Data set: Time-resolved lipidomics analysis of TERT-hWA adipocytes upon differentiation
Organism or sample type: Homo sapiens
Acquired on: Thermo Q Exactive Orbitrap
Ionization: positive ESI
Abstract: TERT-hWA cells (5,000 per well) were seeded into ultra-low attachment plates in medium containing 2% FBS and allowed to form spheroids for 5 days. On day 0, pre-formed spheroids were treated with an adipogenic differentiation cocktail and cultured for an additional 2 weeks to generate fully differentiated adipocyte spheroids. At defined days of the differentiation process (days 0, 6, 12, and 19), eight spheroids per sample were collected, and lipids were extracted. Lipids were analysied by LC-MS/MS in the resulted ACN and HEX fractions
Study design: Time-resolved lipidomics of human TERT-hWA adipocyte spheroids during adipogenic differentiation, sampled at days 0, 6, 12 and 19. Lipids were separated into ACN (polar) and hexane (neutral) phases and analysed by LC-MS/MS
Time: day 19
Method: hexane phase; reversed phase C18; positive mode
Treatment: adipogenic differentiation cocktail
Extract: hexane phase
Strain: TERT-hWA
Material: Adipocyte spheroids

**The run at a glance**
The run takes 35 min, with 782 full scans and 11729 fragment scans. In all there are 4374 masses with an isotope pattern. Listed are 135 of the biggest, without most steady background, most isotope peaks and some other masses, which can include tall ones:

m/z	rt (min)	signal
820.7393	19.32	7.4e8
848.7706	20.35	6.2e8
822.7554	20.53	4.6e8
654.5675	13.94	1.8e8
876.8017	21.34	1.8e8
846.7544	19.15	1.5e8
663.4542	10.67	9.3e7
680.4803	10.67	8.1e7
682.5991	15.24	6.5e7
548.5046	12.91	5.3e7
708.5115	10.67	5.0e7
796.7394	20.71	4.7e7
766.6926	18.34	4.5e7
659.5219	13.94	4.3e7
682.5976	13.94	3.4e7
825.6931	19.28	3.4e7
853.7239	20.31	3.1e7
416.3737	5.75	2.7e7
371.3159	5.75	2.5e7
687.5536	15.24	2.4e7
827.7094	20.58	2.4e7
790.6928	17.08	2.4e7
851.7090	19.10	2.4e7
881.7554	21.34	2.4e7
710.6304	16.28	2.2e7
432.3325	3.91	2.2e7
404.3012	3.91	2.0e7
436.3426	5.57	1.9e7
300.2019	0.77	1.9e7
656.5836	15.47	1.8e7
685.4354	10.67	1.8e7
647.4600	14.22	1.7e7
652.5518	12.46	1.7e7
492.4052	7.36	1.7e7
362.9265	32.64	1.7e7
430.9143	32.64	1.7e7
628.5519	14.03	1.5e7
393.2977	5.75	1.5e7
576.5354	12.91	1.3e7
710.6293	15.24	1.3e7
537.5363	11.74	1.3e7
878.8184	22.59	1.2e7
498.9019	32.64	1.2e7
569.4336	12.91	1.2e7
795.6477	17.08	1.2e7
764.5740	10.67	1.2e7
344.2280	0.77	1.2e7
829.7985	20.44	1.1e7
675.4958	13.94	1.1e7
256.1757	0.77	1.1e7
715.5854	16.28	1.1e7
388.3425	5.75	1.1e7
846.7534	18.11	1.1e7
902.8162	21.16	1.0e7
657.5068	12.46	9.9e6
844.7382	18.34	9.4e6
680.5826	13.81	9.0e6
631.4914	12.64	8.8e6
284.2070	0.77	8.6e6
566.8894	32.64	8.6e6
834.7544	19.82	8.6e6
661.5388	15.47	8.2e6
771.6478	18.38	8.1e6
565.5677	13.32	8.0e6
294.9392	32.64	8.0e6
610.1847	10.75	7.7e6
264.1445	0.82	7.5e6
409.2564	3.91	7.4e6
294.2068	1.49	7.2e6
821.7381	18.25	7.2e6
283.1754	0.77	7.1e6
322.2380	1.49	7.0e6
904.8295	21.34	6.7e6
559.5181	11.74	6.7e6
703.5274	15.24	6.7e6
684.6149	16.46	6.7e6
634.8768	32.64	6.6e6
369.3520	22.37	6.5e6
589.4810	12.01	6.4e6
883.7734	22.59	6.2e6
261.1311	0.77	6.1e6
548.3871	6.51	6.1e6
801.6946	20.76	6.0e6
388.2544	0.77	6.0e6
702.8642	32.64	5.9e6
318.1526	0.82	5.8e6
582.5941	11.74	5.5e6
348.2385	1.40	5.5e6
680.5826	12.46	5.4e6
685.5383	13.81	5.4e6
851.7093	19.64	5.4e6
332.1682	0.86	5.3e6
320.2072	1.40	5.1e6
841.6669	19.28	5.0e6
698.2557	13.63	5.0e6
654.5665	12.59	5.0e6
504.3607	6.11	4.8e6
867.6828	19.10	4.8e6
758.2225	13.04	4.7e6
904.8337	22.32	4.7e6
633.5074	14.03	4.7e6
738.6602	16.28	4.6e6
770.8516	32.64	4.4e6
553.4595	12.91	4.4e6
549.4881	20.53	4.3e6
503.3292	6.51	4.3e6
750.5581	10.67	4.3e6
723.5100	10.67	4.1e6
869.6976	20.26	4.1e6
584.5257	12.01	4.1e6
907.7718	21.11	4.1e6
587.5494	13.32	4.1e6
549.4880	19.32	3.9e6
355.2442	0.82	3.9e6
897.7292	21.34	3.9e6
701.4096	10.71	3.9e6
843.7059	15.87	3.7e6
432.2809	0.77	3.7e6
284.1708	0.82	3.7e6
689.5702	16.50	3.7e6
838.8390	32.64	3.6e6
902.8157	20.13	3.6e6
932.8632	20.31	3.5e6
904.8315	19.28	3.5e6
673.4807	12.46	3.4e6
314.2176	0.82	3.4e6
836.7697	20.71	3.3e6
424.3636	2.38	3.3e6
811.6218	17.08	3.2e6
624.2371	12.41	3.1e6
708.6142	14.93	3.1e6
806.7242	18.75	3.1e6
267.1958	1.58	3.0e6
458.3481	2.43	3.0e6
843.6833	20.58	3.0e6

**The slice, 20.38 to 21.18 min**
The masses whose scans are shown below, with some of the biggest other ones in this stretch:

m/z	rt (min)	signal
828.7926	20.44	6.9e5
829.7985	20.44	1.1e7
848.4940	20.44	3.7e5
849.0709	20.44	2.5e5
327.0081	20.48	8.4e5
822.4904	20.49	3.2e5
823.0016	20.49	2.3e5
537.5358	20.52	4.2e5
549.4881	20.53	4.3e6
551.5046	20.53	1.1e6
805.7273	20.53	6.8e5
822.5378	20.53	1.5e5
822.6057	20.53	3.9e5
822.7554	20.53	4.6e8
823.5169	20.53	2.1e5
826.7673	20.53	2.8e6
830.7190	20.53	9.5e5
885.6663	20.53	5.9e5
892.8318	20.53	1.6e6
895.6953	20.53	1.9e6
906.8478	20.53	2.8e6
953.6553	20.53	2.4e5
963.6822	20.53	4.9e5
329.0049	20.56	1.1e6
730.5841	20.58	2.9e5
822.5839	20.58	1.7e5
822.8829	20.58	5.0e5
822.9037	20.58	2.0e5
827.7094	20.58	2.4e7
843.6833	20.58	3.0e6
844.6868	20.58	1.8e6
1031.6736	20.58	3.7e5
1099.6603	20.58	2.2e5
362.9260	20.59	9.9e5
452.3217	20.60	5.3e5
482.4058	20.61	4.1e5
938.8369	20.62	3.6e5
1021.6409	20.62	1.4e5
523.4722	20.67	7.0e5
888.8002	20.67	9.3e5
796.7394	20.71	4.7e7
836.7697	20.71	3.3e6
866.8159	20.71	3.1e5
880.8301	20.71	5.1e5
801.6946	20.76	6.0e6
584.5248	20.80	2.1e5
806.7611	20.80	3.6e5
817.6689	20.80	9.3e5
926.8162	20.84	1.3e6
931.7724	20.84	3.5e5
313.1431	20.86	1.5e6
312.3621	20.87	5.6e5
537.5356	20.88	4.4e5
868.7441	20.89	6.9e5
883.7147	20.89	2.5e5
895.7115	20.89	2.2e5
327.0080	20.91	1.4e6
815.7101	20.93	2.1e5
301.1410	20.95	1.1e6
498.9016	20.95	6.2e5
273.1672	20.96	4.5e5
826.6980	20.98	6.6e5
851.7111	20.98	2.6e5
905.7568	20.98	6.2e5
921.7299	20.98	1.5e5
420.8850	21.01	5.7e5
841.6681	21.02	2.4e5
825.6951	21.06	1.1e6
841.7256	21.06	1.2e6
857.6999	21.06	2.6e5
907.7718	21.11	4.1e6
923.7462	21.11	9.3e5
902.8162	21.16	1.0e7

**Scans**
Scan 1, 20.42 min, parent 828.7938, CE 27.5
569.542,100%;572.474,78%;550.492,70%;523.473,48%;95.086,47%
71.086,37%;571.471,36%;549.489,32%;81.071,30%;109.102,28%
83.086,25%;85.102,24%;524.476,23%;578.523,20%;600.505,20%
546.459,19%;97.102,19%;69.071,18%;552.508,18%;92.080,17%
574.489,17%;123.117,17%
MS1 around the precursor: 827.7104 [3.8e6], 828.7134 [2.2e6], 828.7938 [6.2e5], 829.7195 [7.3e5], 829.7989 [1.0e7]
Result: Fragments with one fitting formula: 123.117 C9H15+, 109.102 C8H13+, 97.102 C7H13+, 95.086 C7H11+, 85.102 C6H13+, 83.086 C6H11+, 81.071 C6H9+, 71.086 C5H11+, 69.071 C5H9+. The spectrum may be mixed.

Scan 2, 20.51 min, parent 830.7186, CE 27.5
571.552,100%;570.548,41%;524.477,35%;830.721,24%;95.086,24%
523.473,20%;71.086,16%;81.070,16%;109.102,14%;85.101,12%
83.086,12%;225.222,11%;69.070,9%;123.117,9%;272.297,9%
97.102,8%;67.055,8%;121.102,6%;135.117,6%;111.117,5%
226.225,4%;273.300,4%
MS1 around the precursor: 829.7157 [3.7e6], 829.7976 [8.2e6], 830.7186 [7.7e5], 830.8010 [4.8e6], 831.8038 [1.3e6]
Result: Fragments with one fitting formula: 135.117 C10H15+, 123.117 C9H15+, 121.102 C9H13+, 111.117 C8H15+, 109.102 C8H13+, 97.102 C7H13+, 95.086 C7H11+, 85.101 C6H13+, 83.086 C6H11+, 81.070 C6H9+, 71.086 C5H11+, 69.070 C5H9+, 67.055 C5H7+. The spectrum may be mixed.

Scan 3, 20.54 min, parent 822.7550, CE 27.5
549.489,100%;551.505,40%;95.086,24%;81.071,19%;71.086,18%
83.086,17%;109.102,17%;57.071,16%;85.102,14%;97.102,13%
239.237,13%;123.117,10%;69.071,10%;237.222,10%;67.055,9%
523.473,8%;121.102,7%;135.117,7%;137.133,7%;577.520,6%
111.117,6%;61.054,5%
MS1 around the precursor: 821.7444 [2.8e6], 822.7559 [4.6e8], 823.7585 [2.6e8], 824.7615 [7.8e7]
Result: Level 3: TG 48:1 | C51H96O6 | [M+NH4]+.
Annotated peaks:
m/z 57.071 C4H9+
m/z 67.055 C5H7+
m/z 69.071 C5H9+
m/z 71.086 C5H11+
m/z 81.071 C6H9+
m/z 83.086 C6H11+
m/z 85.102 C6H13+
m/z 95.086 C7H11+
m/z 97.102 C7H13+
m/z 109.102 C8H13+
m/z 111.117 C8H15+
m/z 121.102 C9H13+
m/z 123.117 C9H15+
m/z 135.117 C10H15+
m/z 137.133 C10H17+
m/z 237.222 C16H29O+
m/z 239.237 C16H31O+
m/z 523.473 C33H63O4+
m/z 549.489 C35H65O4+
m/z 551.505 C35H67O4+
m/z 577.520 C37H69O4+

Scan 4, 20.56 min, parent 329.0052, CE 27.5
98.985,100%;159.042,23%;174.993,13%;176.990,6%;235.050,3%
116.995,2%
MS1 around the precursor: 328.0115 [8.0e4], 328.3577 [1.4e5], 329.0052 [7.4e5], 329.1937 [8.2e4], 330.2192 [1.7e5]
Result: Ion formula probably C9H19Cl3O4P+. What was isolated is the M+2 isotope of that ion.

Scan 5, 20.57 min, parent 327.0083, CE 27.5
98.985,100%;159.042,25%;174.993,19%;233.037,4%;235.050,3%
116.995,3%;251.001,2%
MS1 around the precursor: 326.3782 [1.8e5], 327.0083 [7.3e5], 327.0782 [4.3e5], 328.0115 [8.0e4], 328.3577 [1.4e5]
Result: Ion formula probably C9H19Cl3O4P+.

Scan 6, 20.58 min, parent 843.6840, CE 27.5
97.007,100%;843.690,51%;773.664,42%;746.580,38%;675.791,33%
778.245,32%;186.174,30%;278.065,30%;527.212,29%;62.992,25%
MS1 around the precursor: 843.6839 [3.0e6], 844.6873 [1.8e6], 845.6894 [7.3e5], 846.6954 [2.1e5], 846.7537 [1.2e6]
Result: Comes out with scan 3, and the two masses fit one molecule, C51H96O6, as [M+NH4]+ there and [M+K]+ here. So this ion is probably C51H96KO6+.

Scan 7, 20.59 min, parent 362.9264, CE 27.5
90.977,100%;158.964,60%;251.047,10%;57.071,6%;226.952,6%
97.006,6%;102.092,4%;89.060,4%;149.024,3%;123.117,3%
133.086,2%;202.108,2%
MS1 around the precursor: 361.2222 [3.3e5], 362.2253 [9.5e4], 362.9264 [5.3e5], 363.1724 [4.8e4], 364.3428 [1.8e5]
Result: Reads as salt cluster ion. Confidence 0.94.

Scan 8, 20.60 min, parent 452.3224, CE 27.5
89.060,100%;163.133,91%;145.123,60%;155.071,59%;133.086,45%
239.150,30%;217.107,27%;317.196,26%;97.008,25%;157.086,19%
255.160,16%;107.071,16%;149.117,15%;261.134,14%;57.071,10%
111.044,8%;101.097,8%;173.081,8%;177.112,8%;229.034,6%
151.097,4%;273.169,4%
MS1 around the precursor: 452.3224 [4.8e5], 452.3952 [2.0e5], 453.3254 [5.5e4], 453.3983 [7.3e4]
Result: Likely Bis[2-(2-butoxyethoxy)ethyl] hexandioate, CCCCOCCOCCOC(=O)CCCCC(=O)OCCOCCOCCCC (C22H42O8, [M+NH4]+). Confidence 0.71.
Annotated peaks:
m/z 57.071 C4H9+
m/z 89.060 C4H9O2+
m/z 101.097 C6H13O+
m/z 107.071 C4H11O3+
m/z 111.044 C6H7O2+
m/z 133.086 C6H13O3+
m/z 145.123 C8H17O2+
m/z 149.117 C7H17O3+
m/z 151.097 C6H15O4+
m/z 155.071 C8H11O3+
m/z 157.086 C8H13O3+
m/z 163.133 C8H19O3+
m/z 173.081 C8H13O4+
m/z 177.112 C8H17O4+
m/z 217.107 C10H17O5+
m/z 239.150 C10H23O6+
Ranked candidates for C22H42O8 [M+NH4]+:
Bis[2-(2-butoxyethoxy)ethyl] hexandioate, CCCCOCCOCCOC(=O)CCCCC(=O)OCCOCCOCCCC (71%)
none of these (29%)

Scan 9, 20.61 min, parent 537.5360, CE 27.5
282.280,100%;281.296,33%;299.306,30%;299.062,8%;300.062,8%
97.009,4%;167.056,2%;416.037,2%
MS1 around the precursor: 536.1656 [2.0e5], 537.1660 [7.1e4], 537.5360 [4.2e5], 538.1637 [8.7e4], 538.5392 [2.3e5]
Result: Ion formula probably C34H69N2O2+. This spectrum alone may not be enough to confirm it. Confidence 0.82.
Annotated peaks:
m/z 281.296 C18H37N2+
m/z 282.280 C18H36NO+
m/z 299.306 C18H39N2O+
Ranked candidates for C34H68N2O2 [M+H]+:
N-[2-(hexadecanoylamino)ethyl]hexadecanamide, CCCCCCCCCCCCCCCC(=O)NCCNC(=O)CCCCCCCCCCCCCCC (48%)
none of these (52%)

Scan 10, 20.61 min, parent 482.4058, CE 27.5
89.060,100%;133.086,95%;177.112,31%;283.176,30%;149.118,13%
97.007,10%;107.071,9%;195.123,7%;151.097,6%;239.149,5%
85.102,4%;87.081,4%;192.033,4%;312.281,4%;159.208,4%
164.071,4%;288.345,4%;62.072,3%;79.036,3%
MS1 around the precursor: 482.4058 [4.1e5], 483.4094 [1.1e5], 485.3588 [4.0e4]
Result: Ion C25H56NO7+, likely [M+NH4]+ of C25H52O7; structure open. Confidence 0.89. Class: Organooxygen compounds.
Annotated peaks:
m/z 85.102 C6H13+
m/z 87.081 C5H11O+
m/z 107.071 C4H11O3+
m/z 149.118 C7H17O3+
m/z 151.097 C6H15O4+
m/z 195.123 C8H19O5+
m/z 283.176 C12H27O7+
Ranked candidates for C25H52O7 [M+NH4]+:
CCCCCCCCCCCCCOCCOCCOCCOCCOCCOCCO (27%)
CCCCCCCCCCCC(C)OCCOCCOCCOCCOCCOCCO (in silico) (8%)
none of these (65%)

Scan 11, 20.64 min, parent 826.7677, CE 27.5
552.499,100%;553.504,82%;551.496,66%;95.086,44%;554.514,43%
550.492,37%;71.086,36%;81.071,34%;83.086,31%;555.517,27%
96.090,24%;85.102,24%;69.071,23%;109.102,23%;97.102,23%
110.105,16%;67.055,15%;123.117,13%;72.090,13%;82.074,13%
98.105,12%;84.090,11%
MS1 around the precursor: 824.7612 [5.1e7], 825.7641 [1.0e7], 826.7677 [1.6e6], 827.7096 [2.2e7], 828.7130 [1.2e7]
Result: Fragments with one fitting formula: 123.117 C9H15+, 109.102 C8H13+, 97.102 C7H13+, 95.086 C7H11+, 85.102 C6H13+, 83.086 C6H11+, 81.071 C6H9+, 71.086 C5H11+, 69.071 C5H9+, 67.055 C5H7+.

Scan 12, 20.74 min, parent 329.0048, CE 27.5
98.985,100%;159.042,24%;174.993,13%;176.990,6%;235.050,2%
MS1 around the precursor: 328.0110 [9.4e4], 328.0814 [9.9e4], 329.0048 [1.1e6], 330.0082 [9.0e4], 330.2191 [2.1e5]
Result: Ion formula probably C9H19Cl3O4P+. What was isolated is the M+2 isotope of that ion.

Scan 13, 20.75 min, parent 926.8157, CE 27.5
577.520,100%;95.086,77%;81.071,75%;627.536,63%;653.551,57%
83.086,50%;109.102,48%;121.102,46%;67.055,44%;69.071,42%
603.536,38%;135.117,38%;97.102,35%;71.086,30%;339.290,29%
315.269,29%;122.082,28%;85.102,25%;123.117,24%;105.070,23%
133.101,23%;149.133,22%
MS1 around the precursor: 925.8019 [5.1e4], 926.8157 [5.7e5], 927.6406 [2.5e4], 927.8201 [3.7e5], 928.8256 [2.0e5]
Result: Ion formula C59H108NO6+; adduct and structure open. Confidence 1.00. Class: Glycerolipids.
Annotated peaks:
m/z 67.055 C5H7+
m/z 69.071 C5H9+
m/z 71.086 C5H11+
m/z 81.071 C6H9+
m/z 83.086 C6H11+
m/z 85.102 C6H13+
m/z 95.086 C7H11+
m/z 97.102 C7H13+
m/z 105.070 C8H9+
m/z 109.102 C8H13+
m/z 121.102 C9H13+
m/z 123.117 C9H15+
m/z 133.101 C10H13+
m/z 135.117 C10H15+
m/z 149.133 C11H17+
m/z 315.269 C22H35O+
m/z 339.290 C21H39O3+
m/z 577.520 C37H69O4+
m/z 603.536 C39H71O4+
m/z 627.536 C41H71O4+
m/z 653.551 C43H73O4+

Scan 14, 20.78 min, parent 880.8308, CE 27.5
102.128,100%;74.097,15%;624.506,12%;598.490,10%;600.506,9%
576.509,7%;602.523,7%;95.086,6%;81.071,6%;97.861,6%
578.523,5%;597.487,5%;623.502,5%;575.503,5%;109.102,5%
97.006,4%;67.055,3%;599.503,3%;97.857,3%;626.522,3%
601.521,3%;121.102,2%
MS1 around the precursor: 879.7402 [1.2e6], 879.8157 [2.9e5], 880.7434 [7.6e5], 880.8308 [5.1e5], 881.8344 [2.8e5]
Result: Fragments with one fitting formula: 102.128 C6H16N+, 95.086 C7H11+, 81.071 C6H9+, 74.097 C4H12N+. The spectrum may be mixed.

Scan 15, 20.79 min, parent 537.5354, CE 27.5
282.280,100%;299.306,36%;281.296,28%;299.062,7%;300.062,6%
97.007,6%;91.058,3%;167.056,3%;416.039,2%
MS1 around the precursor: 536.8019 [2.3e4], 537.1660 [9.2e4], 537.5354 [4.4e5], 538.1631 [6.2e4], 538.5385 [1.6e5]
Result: Ion formula probably C34H69N2O2+. This spectrum alone may not be enough to confirm it. Confidence 0.71.
Annotated peaks:
m/z 281.296 C18H37N2+
m/z 282.280 C18H36NO+
m/z 299.306 C18H39N2O+
Ranked candidates for C34H68N2O2 [M+H]+:
N-[2-(hexadecanoylamino)ethyl]hexadecanamide, CCCCCCCCCCCCCCCC(=O)NCCNC(=O)CCCCCCCCCCCCCCC (42%)
none of these (58%)

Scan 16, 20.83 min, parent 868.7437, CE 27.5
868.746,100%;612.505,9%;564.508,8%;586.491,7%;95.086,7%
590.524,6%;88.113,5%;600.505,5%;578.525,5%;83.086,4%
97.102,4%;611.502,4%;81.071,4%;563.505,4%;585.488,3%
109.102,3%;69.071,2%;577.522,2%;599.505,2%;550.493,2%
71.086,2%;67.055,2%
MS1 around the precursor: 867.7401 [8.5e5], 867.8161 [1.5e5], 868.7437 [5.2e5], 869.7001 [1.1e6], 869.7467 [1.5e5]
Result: Ion formula probably C54H100NaO6+. Confidence 0.78. Class: Glycerolipids. What was isolated is the M+1 isotope of that ion.

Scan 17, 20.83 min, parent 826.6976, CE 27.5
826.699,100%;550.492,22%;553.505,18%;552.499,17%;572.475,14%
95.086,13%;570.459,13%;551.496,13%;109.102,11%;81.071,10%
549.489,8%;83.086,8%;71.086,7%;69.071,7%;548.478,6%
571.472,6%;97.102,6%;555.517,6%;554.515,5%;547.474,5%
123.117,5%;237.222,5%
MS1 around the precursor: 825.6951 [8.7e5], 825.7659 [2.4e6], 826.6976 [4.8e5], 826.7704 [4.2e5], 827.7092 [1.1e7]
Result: Ion formula C51H94NaO6+; adduct and structure open. What was isolated is the M+1 isotope of that ion.

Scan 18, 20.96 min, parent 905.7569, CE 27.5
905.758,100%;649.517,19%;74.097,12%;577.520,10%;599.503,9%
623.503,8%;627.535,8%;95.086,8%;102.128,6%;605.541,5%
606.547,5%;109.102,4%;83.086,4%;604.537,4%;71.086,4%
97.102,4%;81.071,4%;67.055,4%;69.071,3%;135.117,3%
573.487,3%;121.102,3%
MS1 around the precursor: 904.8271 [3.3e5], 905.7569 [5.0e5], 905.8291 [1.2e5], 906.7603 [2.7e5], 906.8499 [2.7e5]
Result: Ion C57H102NaO6+, likely [M+Na]+ of C57H102O6; structure open. Confidence 0.88. Class: Glycerolipids. This scan alone may not settle the call.
Annotated peaks:
m/z 67.055 C5H7+
m/z 69.071 C5H9+
m/z 71.086 C5H11+
m/z 81.071 C6H9+
m/z 83.086 C6H11+
m/z 95.086 C7H11+
m/z 97.102 C7H13+
m/z 109.102 C8H13+
m/z 121.102 C9H13+
m/z 135.117 C10H15+
m/z 573.487 C35H66NaO4+
m/z 599.503 C37H68NaO4+
m/z 623.503 C39H68NaO4+
m/z 649.517 C41H70NaO4+
m/z 905.758 C57H102NaO6+ precursor

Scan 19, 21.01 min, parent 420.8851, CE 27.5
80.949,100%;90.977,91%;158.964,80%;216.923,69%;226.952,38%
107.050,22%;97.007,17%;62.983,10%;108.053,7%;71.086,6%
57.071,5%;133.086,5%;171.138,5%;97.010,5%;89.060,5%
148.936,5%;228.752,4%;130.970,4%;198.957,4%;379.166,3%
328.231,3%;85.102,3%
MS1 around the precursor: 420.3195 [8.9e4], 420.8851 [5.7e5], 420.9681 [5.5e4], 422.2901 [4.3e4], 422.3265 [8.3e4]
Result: Reads as inorganic or metal-containing ion. Confidence 0.80.

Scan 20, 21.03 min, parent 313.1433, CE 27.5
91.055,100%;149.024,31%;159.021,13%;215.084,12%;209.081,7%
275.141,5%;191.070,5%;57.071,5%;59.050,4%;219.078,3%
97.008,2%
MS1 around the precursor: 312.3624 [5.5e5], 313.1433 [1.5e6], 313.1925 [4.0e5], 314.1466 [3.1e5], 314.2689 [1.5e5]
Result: Likely Benzyl butyl phthalate, CCCCOC(=O)c1ccccc1C(=O)OCc1ccccc1 or a close isomer (C19H20O4, [M+H]+). Confidence 0.83. Class: Benzene and substituted derivatives.
Annotated peaks:
m/z 57.071 C4H9+
m/z 59.050 C3H7O+
m/z 91.055 C7H7+
m/z 149.024 C8H5O3+
m/z 191.070 C11H11O3+
m/z 209.081 C11H13O4+

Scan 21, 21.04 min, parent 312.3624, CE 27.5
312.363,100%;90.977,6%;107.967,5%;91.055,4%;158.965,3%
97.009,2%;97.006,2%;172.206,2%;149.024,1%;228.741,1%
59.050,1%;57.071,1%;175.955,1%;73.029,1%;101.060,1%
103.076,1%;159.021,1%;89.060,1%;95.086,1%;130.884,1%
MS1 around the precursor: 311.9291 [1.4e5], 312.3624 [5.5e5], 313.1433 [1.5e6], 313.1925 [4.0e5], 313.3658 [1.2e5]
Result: Ion formula probably C21H46N+. This spectrum alone may not be enough to confirm it.

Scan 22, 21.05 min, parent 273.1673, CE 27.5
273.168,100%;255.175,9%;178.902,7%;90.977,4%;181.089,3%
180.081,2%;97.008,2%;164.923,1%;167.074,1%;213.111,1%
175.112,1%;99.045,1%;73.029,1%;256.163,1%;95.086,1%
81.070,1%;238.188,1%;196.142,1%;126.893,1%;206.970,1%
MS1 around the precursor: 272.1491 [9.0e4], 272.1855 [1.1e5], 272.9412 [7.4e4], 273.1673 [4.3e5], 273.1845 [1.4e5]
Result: Ion formula C12H26NaO5+; adduct and structure open. Another ion of the same compound would help confirm this.

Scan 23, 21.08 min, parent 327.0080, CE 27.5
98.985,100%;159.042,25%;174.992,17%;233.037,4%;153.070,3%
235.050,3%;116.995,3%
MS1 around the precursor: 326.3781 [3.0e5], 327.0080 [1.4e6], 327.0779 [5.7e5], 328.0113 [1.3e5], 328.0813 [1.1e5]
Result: Ion formula probably C9H19Cl3O4P+.

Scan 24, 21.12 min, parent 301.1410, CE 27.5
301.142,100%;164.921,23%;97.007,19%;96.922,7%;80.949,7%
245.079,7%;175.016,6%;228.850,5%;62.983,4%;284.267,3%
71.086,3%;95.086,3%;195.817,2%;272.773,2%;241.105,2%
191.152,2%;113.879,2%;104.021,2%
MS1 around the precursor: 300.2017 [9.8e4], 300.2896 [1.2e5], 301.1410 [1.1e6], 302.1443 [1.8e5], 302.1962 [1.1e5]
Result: Ion formula probably C16H22NaO4+. This scan alone may not settle the call.

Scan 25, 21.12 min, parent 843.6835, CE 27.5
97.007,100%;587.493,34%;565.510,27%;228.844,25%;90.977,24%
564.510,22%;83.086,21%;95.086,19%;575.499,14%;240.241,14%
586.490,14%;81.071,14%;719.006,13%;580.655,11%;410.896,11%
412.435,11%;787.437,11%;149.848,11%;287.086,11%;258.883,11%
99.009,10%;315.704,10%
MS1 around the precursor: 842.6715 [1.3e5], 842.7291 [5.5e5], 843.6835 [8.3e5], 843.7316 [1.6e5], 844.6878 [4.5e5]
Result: This mass peaks at the same time as that of scan 3, and the two masses fit one molecule, C51H96O6, as [M+NH4]+ there and [M+K]+ here. The ion is then C51H96KO6+.

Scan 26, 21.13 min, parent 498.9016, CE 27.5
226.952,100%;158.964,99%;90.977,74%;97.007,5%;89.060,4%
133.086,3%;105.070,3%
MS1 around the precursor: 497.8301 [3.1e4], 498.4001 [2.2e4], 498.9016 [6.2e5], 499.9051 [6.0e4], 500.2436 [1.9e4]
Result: Reads as salt cluster ion. Confidence 0.96.

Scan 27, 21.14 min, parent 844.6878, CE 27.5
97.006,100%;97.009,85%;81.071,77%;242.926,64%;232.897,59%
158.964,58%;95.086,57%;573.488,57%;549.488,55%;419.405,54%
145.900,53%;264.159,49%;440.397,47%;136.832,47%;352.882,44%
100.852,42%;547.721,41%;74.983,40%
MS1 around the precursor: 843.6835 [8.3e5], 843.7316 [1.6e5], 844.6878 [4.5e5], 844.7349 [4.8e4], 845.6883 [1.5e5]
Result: Ion formula probably C48H94NO10+. This spectrum alone may not be enough to confirm it. Some main peaks are unassigned, so the spectrum may be mixed.

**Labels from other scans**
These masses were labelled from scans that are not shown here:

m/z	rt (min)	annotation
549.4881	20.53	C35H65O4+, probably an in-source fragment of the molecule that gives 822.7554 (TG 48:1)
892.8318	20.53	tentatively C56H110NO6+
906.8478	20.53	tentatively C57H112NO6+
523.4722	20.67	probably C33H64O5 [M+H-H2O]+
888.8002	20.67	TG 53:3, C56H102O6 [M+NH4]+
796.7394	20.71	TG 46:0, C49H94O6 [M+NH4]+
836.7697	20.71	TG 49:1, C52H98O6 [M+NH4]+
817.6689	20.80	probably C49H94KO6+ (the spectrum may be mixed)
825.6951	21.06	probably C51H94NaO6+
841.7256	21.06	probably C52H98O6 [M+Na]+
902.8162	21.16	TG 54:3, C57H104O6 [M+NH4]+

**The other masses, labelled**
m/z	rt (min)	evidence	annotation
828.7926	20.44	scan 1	unknown
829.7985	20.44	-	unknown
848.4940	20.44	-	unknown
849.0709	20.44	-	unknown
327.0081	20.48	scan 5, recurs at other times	tentatively C9H19Cl3O4P+ (perhaps background, or a peak's tail)
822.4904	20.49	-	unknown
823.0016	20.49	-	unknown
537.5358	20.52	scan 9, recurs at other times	tentatively C34H69N2O2+ (perhaps background, or a peak's tail)
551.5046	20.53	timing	probably an in-source fragment of the molecule that gives 822.7554 (TG 48:1)
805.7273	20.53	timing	probably [M+H]+ of the molecule that gives 822.7554 (TG 48:1)
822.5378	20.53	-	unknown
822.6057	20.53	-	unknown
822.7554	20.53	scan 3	TG 48:1, C51H96O6 [M+NH4]+
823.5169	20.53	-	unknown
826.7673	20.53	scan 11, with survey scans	probably an isotope peak of 822.7554
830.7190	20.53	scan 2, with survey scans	probably an isotope peak of 827.7094
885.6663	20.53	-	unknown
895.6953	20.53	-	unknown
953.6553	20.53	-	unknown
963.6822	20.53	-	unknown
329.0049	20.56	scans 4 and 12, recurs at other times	perhaps an isotope peak of C9H19Cl3O4P+ (perhaps background, or a peak's tail)
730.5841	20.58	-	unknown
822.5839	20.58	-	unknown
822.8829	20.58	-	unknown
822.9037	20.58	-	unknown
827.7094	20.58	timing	probably [M+Na]+ of the molecule that gives 822.7554 (TG 48:1)
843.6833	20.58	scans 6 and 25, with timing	probably [M+K]+ of the molecule that gives 822.7554 (TG 48:1)
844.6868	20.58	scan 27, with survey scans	probably an isotope peak of 843.6833, and not the ion that its scan alone suggests
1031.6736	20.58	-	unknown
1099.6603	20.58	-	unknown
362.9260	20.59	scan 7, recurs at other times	probably a salt cluster ion (perhaps background, or a peak's tail)
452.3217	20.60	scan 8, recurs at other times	likely Bis[2-(2-butoxyethoxy)ethyl] hexandioate, C22H42O8 [M+NH4]+, usually a lab contaminant (perhaps background, or a peak's tail)
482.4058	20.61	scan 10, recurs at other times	probably C25H52O7 [M+NH4]+ (perhaps background, or a peak's tail)
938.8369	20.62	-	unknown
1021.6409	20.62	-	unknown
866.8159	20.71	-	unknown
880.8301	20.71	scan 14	unknown
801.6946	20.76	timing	probably [M+Na]+ of the molecule that gives 796.7394 (TG 46:0)
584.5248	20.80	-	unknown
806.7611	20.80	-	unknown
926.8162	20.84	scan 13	C59H108NO6+
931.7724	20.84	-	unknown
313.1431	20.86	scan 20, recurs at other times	likely Benzyl butyl phthalate or an isomer, C19H20O4 [M+H]+, usually a lab contaminant (perhaps background, or a peak's tail)
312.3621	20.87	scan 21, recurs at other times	tentatively C21H46N+ (perhaps background, or a peak's tail)
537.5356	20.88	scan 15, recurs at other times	tentatively C34H69N2O2+ (perhaps background, or a peak's tail)
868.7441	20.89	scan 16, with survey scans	probably an isotope peak of 867.7405
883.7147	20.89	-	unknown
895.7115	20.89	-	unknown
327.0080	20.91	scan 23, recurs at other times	tentatively C9H19Cl3O4P+ (perhaps background, or a peak's tail)
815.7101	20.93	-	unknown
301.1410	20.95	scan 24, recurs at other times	tentatively C16H22NaO4+ (perhaps background, or a peak's tail)
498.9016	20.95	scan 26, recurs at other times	probably a salt cluster ion (perhaps background, or a peak's tail)
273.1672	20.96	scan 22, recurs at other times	probably C12H26NaO5+ (perhaps background, or a peak's tail)
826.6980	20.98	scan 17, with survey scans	probably an isotope peak of 825.6951
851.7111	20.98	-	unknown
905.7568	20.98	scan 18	probably C57H102O6 [M+Na]+
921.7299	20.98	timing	probably [M+K]+ of the molecule that gives 905.7568 (C57H102O6)
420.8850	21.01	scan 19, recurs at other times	probably an inorganic or metal-containing ion (perhaps background, or a peak's tail)
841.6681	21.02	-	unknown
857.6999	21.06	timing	probably [M+K]+ of the molecule that gives 841.7256 (C52H98O6)
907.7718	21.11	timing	probably [M+Na]+ of the molecule that gives 902.8162 (TG 54:3)
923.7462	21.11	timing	probably [M+K]+ of the molecule that gives 902.8162 (TG 54:3)

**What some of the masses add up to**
- At 20.53 min, 6 masses probably come from one molecule, TG 48:1 (C51H96O6): 822.7554 [M+NH4]+, 805.7273 [M+H]+, 827.7094 [M+Na]+, 843.6833 [M+K]+, 549.4881 fragment and 551.5046 fragment.
- At 20.71 min, 2 masses probably come from one molecule, TG 46:0 (C49H94O6): 796.7394 [M+NH4]+ and 801.6946 [M+Na]+.
- At 20.98 min, 2 masses probably come from one molecule, C57H102O6: 905.7568 [M+Na]+ and 921.7299 [M+K]+.
- At 21.06 min, 2 masses probably come from one molecule, C52H98O6: 841.7256 [M+Na]+ and 857.6999 [M+K]+.
- At 21.16 min, 3 masses probably come from one molecule, TG 54:3 (C57H104O6): 902.8162 [M+NH4]+, 907.7718 [M+Na]+ and 923.7462 [M+K]+.